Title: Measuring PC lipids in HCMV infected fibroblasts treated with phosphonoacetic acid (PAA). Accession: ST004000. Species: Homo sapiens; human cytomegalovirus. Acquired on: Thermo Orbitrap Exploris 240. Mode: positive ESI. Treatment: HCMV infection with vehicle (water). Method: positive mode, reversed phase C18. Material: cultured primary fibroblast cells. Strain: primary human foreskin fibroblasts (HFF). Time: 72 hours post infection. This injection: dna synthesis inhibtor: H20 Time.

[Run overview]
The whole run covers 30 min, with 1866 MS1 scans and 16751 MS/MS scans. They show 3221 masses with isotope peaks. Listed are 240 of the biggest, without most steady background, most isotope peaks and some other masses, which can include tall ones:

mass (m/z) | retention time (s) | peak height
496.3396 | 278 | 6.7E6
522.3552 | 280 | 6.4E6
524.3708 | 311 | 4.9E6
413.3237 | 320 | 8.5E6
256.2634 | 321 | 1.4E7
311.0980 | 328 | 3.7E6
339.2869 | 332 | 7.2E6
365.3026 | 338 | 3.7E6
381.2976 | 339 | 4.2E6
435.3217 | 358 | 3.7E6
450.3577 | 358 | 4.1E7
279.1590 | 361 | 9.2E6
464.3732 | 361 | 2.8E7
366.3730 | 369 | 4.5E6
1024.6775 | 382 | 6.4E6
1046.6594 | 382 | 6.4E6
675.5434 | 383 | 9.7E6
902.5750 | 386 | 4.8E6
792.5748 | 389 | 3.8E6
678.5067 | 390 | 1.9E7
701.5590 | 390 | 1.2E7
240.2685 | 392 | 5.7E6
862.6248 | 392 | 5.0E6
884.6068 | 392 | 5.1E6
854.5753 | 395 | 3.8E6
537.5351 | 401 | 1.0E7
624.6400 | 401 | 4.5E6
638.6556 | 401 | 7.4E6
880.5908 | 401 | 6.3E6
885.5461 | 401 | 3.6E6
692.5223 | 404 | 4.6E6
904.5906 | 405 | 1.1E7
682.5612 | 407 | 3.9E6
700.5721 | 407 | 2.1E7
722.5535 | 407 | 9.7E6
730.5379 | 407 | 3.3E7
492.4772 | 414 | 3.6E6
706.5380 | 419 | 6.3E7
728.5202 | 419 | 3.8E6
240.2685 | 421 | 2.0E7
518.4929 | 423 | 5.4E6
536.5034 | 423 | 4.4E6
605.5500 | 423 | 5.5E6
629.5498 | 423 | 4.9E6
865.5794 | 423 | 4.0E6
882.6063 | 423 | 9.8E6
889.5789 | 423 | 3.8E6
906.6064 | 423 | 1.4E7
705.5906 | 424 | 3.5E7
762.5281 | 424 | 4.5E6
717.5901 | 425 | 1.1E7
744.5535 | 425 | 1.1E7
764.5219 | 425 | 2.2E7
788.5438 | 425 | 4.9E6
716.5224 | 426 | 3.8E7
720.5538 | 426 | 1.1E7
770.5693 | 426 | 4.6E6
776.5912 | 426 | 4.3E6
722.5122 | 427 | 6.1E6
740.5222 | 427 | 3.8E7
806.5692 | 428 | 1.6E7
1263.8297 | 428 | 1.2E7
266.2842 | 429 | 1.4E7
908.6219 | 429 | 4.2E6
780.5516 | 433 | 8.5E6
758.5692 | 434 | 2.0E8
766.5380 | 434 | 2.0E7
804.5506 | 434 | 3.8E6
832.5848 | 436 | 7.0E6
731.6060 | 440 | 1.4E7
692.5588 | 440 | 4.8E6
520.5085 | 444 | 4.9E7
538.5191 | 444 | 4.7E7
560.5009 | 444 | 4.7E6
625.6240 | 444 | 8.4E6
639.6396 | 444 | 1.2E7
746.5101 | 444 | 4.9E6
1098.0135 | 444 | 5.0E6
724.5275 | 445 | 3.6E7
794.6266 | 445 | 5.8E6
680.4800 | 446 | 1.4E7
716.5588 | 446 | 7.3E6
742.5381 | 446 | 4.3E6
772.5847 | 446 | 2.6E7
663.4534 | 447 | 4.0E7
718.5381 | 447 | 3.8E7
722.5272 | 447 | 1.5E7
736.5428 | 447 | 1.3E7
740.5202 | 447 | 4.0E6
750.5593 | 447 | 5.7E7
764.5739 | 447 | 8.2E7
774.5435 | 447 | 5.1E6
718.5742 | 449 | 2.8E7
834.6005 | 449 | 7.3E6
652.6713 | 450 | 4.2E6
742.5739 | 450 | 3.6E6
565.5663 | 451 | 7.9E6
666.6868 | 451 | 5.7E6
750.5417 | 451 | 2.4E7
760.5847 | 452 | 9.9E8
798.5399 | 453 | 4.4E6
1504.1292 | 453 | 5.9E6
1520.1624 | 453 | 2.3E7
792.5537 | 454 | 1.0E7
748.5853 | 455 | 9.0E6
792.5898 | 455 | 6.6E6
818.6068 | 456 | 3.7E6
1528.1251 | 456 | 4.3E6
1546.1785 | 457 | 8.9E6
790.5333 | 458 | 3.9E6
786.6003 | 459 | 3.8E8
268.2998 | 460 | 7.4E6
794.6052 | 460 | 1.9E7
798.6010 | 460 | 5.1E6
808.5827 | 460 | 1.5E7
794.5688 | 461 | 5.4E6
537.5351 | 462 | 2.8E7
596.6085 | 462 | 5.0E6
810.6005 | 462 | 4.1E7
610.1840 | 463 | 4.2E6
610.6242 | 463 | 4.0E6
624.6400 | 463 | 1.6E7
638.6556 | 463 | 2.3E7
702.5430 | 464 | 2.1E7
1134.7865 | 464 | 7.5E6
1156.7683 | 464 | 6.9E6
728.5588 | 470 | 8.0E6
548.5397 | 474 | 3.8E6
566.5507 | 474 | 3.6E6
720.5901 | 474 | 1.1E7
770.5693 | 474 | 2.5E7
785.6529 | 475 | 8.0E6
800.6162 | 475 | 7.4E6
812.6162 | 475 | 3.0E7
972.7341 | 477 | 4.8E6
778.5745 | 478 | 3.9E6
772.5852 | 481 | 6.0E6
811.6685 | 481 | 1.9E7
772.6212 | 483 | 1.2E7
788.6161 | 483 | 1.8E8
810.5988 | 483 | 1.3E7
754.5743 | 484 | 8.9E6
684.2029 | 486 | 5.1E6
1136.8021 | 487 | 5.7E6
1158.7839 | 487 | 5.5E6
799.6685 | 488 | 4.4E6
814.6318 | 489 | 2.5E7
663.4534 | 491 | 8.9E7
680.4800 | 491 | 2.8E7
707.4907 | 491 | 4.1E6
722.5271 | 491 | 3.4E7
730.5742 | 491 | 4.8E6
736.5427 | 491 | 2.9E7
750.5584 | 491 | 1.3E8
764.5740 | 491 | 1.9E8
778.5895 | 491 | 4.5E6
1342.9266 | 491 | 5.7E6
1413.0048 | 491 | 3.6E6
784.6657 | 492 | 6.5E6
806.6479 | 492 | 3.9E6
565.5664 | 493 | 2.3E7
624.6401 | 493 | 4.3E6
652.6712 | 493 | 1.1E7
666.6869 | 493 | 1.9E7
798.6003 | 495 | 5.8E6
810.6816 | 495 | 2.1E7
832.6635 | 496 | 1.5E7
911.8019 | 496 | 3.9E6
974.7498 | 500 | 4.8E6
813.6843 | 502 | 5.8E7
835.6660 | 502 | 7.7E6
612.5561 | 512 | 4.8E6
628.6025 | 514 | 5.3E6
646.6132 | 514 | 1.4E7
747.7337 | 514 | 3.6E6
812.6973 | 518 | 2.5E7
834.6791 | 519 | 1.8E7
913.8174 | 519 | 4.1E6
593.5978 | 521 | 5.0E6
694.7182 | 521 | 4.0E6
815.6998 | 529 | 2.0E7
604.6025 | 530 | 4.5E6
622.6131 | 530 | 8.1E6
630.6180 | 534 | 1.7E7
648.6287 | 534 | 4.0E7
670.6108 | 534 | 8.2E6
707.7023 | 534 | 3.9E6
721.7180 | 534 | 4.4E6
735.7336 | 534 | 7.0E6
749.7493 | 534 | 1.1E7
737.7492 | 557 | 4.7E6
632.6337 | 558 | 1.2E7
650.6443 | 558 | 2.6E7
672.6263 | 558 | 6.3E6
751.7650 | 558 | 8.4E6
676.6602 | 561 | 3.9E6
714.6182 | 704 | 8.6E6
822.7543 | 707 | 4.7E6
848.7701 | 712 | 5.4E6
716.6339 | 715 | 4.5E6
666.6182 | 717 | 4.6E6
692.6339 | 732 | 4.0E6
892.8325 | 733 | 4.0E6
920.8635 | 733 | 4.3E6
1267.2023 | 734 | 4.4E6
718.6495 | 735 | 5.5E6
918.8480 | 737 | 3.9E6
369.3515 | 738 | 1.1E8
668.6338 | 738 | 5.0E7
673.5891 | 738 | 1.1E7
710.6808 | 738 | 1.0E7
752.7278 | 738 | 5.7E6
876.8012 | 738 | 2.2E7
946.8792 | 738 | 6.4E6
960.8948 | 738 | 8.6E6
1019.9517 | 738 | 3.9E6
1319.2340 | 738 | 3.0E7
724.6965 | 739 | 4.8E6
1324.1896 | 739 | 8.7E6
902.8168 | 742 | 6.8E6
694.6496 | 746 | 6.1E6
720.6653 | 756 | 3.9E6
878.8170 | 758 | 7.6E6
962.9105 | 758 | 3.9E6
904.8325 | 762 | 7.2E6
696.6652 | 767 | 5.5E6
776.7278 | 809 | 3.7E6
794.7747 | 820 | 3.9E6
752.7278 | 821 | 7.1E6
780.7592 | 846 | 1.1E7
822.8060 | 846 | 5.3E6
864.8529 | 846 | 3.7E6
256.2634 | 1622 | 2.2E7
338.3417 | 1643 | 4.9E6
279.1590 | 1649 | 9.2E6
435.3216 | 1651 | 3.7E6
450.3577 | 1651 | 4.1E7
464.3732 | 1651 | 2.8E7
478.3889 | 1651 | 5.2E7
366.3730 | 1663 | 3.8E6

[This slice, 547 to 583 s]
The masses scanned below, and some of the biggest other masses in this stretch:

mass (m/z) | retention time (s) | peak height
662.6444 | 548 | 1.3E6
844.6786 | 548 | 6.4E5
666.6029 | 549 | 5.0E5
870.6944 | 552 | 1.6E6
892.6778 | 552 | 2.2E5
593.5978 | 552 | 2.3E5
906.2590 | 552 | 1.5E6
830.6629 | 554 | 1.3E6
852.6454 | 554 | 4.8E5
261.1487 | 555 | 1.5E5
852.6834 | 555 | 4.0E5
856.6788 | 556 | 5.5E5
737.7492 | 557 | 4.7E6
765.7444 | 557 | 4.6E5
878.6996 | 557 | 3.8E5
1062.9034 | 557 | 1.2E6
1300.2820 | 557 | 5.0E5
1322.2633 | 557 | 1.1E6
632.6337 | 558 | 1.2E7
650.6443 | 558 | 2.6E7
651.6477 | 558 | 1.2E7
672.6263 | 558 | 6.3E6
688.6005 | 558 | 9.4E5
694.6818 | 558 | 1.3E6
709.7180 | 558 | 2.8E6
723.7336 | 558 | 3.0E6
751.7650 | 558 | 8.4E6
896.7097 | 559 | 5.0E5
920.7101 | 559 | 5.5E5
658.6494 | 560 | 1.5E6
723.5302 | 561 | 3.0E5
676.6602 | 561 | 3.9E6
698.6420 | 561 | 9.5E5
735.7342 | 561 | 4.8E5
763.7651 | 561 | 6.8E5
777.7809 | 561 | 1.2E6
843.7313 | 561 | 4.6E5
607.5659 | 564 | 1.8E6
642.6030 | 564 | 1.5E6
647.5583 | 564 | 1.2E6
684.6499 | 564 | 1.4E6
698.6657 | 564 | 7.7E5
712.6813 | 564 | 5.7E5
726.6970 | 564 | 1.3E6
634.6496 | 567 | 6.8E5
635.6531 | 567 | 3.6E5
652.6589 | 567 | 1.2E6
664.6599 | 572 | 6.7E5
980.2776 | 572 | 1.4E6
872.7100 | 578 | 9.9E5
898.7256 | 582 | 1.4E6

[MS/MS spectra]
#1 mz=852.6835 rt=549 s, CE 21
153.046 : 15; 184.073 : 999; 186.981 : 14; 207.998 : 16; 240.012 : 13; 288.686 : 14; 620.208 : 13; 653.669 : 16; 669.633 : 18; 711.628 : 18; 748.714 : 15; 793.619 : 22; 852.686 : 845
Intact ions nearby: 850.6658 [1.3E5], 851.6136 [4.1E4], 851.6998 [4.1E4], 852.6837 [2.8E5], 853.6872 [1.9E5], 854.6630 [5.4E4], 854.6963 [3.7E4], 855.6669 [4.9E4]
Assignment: ether phosphatidylcholine; PC O-42:4; C50H94NO7P; [M+H]+.
Peak formulas, by exact mass: 184.073 C5H15NO4P+; 852.686 C50H95NO7P+ precursor

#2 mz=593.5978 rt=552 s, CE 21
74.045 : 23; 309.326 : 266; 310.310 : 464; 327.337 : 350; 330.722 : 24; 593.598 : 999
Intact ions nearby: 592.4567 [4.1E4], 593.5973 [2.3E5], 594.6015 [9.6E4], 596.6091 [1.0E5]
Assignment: The ion is C38H77N2O2+. Class: Fatty Acyls.
Peak formulas, by exact mass: 309.326 C20H41N2+; 310.310 C20H40NO+; 327.337 C20H43N2O+; 593.598 C38H77N2O2+ precursor

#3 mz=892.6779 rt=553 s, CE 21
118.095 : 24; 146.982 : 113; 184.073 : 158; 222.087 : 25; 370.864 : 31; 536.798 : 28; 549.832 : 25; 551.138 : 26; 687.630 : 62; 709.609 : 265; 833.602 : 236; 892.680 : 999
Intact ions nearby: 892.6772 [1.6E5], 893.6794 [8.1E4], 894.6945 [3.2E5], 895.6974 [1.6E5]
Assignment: Likely formula C50H96NO8P ([M+Na]+, ion C50H96NNaO8P+). Class: Glycerophospholipids.
Peak formulas, by exact mass: 146.982 C2H5NaO4P+; 222.087 C6H18NNaO4P+; 833.602 C47H87NaO8P+ (C3H9N lost); 892.680 C50H96NNaO8P+ precursor

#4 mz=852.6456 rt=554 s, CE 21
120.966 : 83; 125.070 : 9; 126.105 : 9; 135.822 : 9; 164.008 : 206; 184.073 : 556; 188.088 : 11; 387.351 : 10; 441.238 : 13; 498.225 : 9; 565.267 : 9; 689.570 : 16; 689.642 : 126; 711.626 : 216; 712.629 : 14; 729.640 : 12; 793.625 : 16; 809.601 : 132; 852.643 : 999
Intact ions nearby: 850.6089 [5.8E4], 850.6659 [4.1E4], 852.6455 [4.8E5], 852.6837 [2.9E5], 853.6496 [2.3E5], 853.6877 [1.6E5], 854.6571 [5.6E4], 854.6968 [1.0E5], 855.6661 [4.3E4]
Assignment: The ion is C47H92NNaO8P+.
Peak formulas, by exact mass: 164.008 C2H8NNaO4P+; 711.626 C45H84NaO4+ (C2H8NO4P lost); 809.601 C45H87NaO8P+ (C2H5N lost); 852.643 C47H92NNaO8P+ precursor

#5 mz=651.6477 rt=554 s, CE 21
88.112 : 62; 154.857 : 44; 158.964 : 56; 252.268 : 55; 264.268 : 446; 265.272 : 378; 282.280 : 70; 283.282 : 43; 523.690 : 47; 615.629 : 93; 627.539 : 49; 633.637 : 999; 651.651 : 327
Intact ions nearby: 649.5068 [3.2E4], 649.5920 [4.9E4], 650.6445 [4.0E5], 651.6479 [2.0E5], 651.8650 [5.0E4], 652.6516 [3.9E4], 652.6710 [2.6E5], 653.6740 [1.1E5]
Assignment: The ion is C42H84NO3+. What was isolated is the M+1 isotope of that ion.

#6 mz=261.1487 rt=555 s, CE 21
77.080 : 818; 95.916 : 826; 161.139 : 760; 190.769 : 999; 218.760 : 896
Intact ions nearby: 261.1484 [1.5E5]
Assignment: Ion formula probably C16H21O3+. Another ion of the same compound would help confirm this.

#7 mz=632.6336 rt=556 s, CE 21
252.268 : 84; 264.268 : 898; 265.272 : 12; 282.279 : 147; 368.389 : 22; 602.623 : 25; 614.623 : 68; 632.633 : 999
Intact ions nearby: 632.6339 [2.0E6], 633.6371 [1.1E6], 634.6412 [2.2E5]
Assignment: The ion is C42H82NO2+.
Peak formulas, by exact mass: 252.268 C17H34N+; 264.268 C18H34N+; 282.279 C18H36NO+; 614.623 C42H80NO+ (H2O lost); 632.633 C42H82NO2+ precursor

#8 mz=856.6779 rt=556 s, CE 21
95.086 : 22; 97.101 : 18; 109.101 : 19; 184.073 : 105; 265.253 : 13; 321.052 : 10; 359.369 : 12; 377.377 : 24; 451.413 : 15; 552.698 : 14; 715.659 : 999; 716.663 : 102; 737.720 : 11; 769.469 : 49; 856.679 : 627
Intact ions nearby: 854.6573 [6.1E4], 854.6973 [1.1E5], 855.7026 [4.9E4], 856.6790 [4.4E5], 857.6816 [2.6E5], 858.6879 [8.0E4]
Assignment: The ion is C49H95NO8P+.
Peak formulas, by exact mass: 184.073 C5H15NO4P+; 715.659 C47H87O4+ (C2H8NO4P lost); 856.679 C49H95NO8P+ precursor

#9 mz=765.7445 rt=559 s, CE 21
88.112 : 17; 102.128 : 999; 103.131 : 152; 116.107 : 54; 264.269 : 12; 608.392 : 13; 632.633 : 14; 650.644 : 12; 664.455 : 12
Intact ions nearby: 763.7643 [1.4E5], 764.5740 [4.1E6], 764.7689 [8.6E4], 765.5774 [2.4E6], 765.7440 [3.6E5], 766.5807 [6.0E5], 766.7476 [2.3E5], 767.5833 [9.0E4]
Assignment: Unassigned. The spectrum may be mixed.

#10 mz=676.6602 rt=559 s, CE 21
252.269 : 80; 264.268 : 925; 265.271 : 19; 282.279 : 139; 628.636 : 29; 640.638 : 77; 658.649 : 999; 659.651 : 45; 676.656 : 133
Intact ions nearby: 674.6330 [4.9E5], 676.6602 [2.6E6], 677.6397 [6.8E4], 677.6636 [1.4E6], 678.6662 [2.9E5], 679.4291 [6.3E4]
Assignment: Lipid: Cer 18:1;O2/26:1 (C44H85NO3, [M+H]+). Double-bond positions are not determined.
Peak formulas, by exact mass: 252.269 C17H34N+; 264.268 C18H34N+; 282.279 C18H36NO+; 640.638 C44H82NO+ (2 H2O lost); 658.649 C44H84NO2+ (H2O lost); 676.656 C44H86NO3+ precursor

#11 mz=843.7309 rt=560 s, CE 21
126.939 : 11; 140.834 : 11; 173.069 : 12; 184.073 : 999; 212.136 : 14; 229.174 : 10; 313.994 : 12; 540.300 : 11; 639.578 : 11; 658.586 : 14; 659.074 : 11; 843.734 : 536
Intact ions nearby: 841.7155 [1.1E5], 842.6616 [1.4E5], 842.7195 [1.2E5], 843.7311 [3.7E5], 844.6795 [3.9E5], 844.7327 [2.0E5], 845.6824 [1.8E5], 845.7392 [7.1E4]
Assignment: [M+H]+ of SM 44:1;O2, C49H99N2O6P (rule-based lipid annotation).
Peak formulas, by exact mass: 184.073 C5H15NO4P+; 843.734 C49H100N2O6P+ precursor

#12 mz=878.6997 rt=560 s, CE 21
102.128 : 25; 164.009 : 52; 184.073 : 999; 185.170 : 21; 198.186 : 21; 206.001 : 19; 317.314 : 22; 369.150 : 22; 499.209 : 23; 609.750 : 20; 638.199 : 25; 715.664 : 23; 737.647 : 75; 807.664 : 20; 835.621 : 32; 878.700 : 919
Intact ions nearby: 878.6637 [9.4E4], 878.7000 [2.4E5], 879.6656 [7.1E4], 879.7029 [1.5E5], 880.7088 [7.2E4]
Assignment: Lipid: PC O-44:5 (C52H96NO7P, [M+H]+).
Peak formulas, by exact mass: 184.073 C5H15NO4P+; 878.700 C52H97NO7P+ precursor

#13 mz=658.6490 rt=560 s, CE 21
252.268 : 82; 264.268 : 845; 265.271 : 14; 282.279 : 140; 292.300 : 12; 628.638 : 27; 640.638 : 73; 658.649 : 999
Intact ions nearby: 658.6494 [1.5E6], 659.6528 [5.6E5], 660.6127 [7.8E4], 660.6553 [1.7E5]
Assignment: Appears at about the same time as scan 10, and the two masses fit one molecule, C44H85NO3, as [M+H]+ there and [M+H-H2O]+ here. That would make the ion C44H84NO2+.
Peak formulas, by exact mass: 252.268 C17H34N+; 264.268 C18H34N+; 282.279 C18H36NO+; 640.638 C44H82NO+ (H2O lost); 658.649 C44H84NO2+ precursor

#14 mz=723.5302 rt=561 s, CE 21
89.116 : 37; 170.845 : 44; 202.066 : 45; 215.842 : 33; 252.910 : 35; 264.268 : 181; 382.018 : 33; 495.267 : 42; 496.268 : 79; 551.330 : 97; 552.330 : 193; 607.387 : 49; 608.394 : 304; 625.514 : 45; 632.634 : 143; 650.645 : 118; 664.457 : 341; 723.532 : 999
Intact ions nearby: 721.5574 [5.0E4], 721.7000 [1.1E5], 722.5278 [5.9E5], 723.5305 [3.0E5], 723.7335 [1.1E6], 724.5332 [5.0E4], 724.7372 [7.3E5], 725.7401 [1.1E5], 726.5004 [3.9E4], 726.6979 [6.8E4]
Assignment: Losses from the precursor: C3H9N to 664.457. Tentative formulas, best first: C44H71N2O6+, score 0.09. The spectrum may be mixed.

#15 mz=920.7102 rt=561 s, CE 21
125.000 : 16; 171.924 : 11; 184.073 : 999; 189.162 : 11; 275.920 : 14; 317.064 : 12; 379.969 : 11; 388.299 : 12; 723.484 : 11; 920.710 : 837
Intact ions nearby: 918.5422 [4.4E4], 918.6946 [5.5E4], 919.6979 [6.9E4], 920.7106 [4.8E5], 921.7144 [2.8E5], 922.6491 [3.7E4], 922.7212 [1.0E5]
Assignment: Level 3: PC 46:5 | C54H98NO8P | [M+H]+.
Peak formulas, by exact mass: 184.073 C5H15NO4P+; 920.710 C54H99NO8P+ precursor

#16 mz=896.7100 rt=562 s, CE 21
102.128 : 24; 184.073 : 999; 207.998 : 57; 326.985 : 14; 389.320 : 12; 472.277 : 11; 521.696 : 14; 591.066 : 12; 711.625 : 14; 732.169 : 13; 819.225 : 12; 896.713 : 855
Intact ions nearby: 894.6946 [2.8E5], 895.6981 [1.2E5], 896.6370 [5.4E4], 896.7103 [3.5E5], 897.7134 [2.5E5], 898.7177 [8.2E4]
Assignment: phosphatidylcholine; PC 44:3; C52H98NO8P; [M+H]+.
Peak formulas, by exact mass: 184.073 C5H15NO4P+; 896.713 C52H99NO8P+ precursor

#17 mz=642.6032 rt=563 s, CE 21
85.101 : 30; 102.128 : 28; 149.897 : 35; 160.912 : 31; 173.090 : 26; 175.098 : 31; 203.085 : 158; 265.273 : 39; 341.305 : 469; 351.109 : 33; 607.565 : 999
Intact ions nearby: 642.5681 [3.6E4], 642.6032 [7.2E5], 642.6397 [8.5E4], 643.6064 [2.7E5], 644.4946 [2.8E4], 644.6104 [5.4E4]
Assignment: diacylglycerol; DG 18:0_18:0; C39H76O5; [M+NH4]+.
Peak formulas, by exact mass: 341.305 C21H41O3+; 607.565 C39H75O4+ (H2O + NH3 lost)

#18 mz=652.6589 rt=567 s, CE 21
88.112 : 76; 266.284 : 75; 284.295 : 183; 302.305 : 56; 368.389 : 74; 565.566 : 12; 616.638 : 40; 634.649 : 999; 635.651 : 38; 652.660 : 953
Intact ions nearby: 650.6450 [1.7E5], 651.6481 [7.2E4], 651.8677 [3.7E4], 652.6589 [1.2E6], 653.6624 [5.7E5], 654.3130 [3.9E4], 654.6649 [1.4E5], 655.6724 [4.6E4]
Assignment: [M+H]+ of Cer 42:0;O2, C42H85NO3; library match, given at the level the spectrum supports. Sum composition; the individual chains are not resolved.
Peak formulas, by exact mass: 266.284 C18H36N+; 284.295 C18H38NO+; 302.305 C18H40NO2+; 368.389 C24H50NO+; 616.638 C42H82NO+ (2 H2O lost); 634.649 C42H84NO2+ (H2O lost); 652.660 C42H86NO3+ precursor

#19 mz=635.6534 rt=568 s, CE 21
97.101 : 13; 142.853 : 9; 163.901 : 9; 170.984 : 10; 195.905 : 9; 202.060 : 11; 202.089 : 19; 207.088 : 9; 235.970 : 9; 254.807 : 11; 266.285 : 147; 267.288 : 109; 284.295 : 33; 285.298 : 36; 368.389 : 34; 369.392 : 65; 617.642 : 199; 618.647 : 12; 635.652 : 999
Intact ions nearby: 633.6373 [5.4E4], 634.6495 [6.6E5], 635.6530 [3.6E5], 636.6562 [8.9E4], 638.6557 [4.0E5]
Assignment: The ion is C42H84NO2+. What was isolated is the M+1 isotope of that ion.

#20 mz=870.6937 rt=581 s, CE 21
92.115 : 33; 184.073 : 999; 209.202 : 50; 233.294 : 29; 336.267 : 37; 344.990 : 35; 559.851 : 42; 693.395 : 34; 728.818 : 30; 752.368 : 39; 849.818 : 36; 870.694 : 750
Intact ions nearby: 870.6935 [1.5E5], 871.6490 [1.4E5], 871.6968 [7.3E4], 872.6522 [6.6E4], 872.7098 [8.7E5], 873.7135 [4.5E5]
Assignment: This mass peaks at the same time as that of scan 3, and the two masses fit one molecule, C50H96NO8P, as [M+Na]+ there and [M+H]+ here. Fragments are those of a phosphatidylcholine. Mass fits PC 42:2, C50H96NO8P, as [M+H]+.
Peak formulas, by exact mass: 184.073 C5H15NO4P+; 870.694 C50H97NO8P+ precursor

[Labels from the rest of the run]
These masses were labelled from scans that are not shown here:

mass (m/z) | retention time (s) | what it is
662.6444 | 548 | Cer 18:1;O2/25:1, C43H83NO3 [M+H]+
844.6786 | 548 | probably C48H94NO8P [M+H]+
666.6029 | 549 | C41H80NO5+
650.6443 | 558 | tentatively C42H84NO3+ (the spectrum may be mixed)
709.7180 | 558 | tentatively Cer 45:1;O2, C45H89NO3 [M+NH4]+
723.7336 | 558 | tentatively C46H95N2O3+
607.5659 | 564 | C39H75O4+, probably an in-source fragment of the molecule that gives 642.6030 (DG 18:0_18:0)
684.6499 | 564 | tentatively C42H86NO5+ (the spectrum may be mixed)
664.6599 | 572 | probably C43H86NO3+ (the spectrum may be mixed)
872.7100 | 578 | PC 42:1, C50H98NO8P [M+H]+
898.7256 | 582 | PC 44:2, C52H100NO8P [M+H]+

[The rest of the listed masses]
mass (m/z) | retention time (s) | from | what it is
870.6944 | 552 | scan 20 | PC 42:2, C50H96NO8P [M+H]+
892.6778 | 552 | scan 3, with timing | probably [M+Na]+ of the molecule that gives 870.6944 (PC 42:2)
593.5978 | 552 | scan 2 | C38H77N2O2+
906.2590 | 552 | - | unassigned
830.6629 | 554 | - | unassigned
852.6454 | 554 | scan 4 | C47H92NNaO8P+
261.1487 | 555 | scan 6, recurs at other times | tentatively C16H21O3+ (perhaps background, or a peak's tail)
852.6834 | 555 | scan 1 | PC O-42:4, C50H94NO7P [M+H]+
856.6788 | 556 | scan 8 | C49H95NO8P+
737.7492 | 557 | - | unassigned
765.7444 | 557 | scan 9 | unassigned
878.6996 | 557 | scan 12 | PC O-44:5, C52H96NO7P [M+H]+
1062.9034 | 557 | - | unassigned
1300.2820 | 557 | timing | probably [2M+H]+ of the molecule that gives 650.6443 (tentatively C42H83NO3)
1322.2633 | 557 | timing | probably [2M+Na]+ of the molecule that gives 650.6443 (tentatively C42H83NO3)
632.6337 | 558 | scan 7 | C42H82NO2+
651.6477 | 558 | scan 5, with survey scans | probably an isotope peak of 650.6443
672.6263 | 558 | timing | probably [M+Na]+ of the molecule that gives 650.6443 (tentatively C42H83NO3)
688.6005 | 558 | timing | probably [M+K]+ of the molecule that gives 650.6443 (tentatively C42H83NO3)
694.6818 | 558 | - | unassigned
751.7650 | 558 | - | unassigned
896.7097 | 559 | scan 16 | PC 44:3, C52H98NO8P [M+H]+
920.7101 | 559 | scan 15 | PC 46:5, C54H98NO8P [M+H]+
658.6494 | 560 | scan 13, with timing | probably [M+H-H2O]+ of the molecule that gives 676.6602 (Cer 18:1;O2/26:1)
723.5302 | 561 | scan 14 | unassigned
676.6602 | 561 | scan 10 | Cer 18:1;O2/26:1, C44H85NO3 [M+H]+
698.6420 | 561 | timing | probably [M+Na]+ of the molecule that gives 676.6602 (Cer 18:1;O2/26:1)
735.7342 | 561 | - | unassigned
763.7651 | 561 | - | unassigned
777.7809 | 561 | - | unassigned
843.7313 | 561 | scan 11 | SM 44:1;O2, C49H99N2O6P [M+H]+
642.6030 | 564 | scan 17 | DG 18:0_18:0, C39H76O5 [M+NH4]+
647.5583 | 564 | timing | probably [M+Na]+ of the molecule that gives 642.6030 (DG 18:0_18:0)
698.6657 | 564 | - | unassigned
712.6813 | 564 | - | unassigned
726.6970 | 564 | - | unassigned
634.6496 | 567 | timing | probably [M+H-H2O]+ of the molecule that gives 652.6589 (putatively Cer 42:0;O2)
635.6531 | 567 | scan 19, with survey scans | probably an isotope peak of 634.6496
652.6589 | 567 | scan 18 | putatively Cer 42:0;O2, C42H85NO3 [M+H]+
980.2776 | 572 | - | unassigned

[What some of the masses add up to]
- At 552 s, 2 masses probably come from one molecule, PC 42:2 (C50H96NO8P): 870.6944 [M+H]+ and 892.6778 [M+Na]+.
- At 558 s, 5 masses probably come from one molecule, C42H83NO3: 650.6443 [M+H]+, 672.6263 [M+Na]+, 688.6005 [M+K]+, 1300.2820 [2M+H]+ and 1322.2633 [2M+Na]+.
- At 561 s, 3 masses probably come from one molecule, Cer 18:1;O2/26:1 (C44H85NO3): 676.6602 [M+H]+, 698.6420 [M+Na]+ and 658.6494 [M+H-H2O]+.
- At 564 s, 3 masses probably come from one molecule, DG 18:0_18:0 (C39H76O5): 642.6030 [M+NH4]+, 647.5583 [M+Na]+ and 607.5659 fragment.
- At 567 s, 2 masses probably come from one molecule, putatively Cer 42:0;O2 (C42H85NO3): 652.6589 [M+H]+ and 634.6496 [M+H-H2O]+.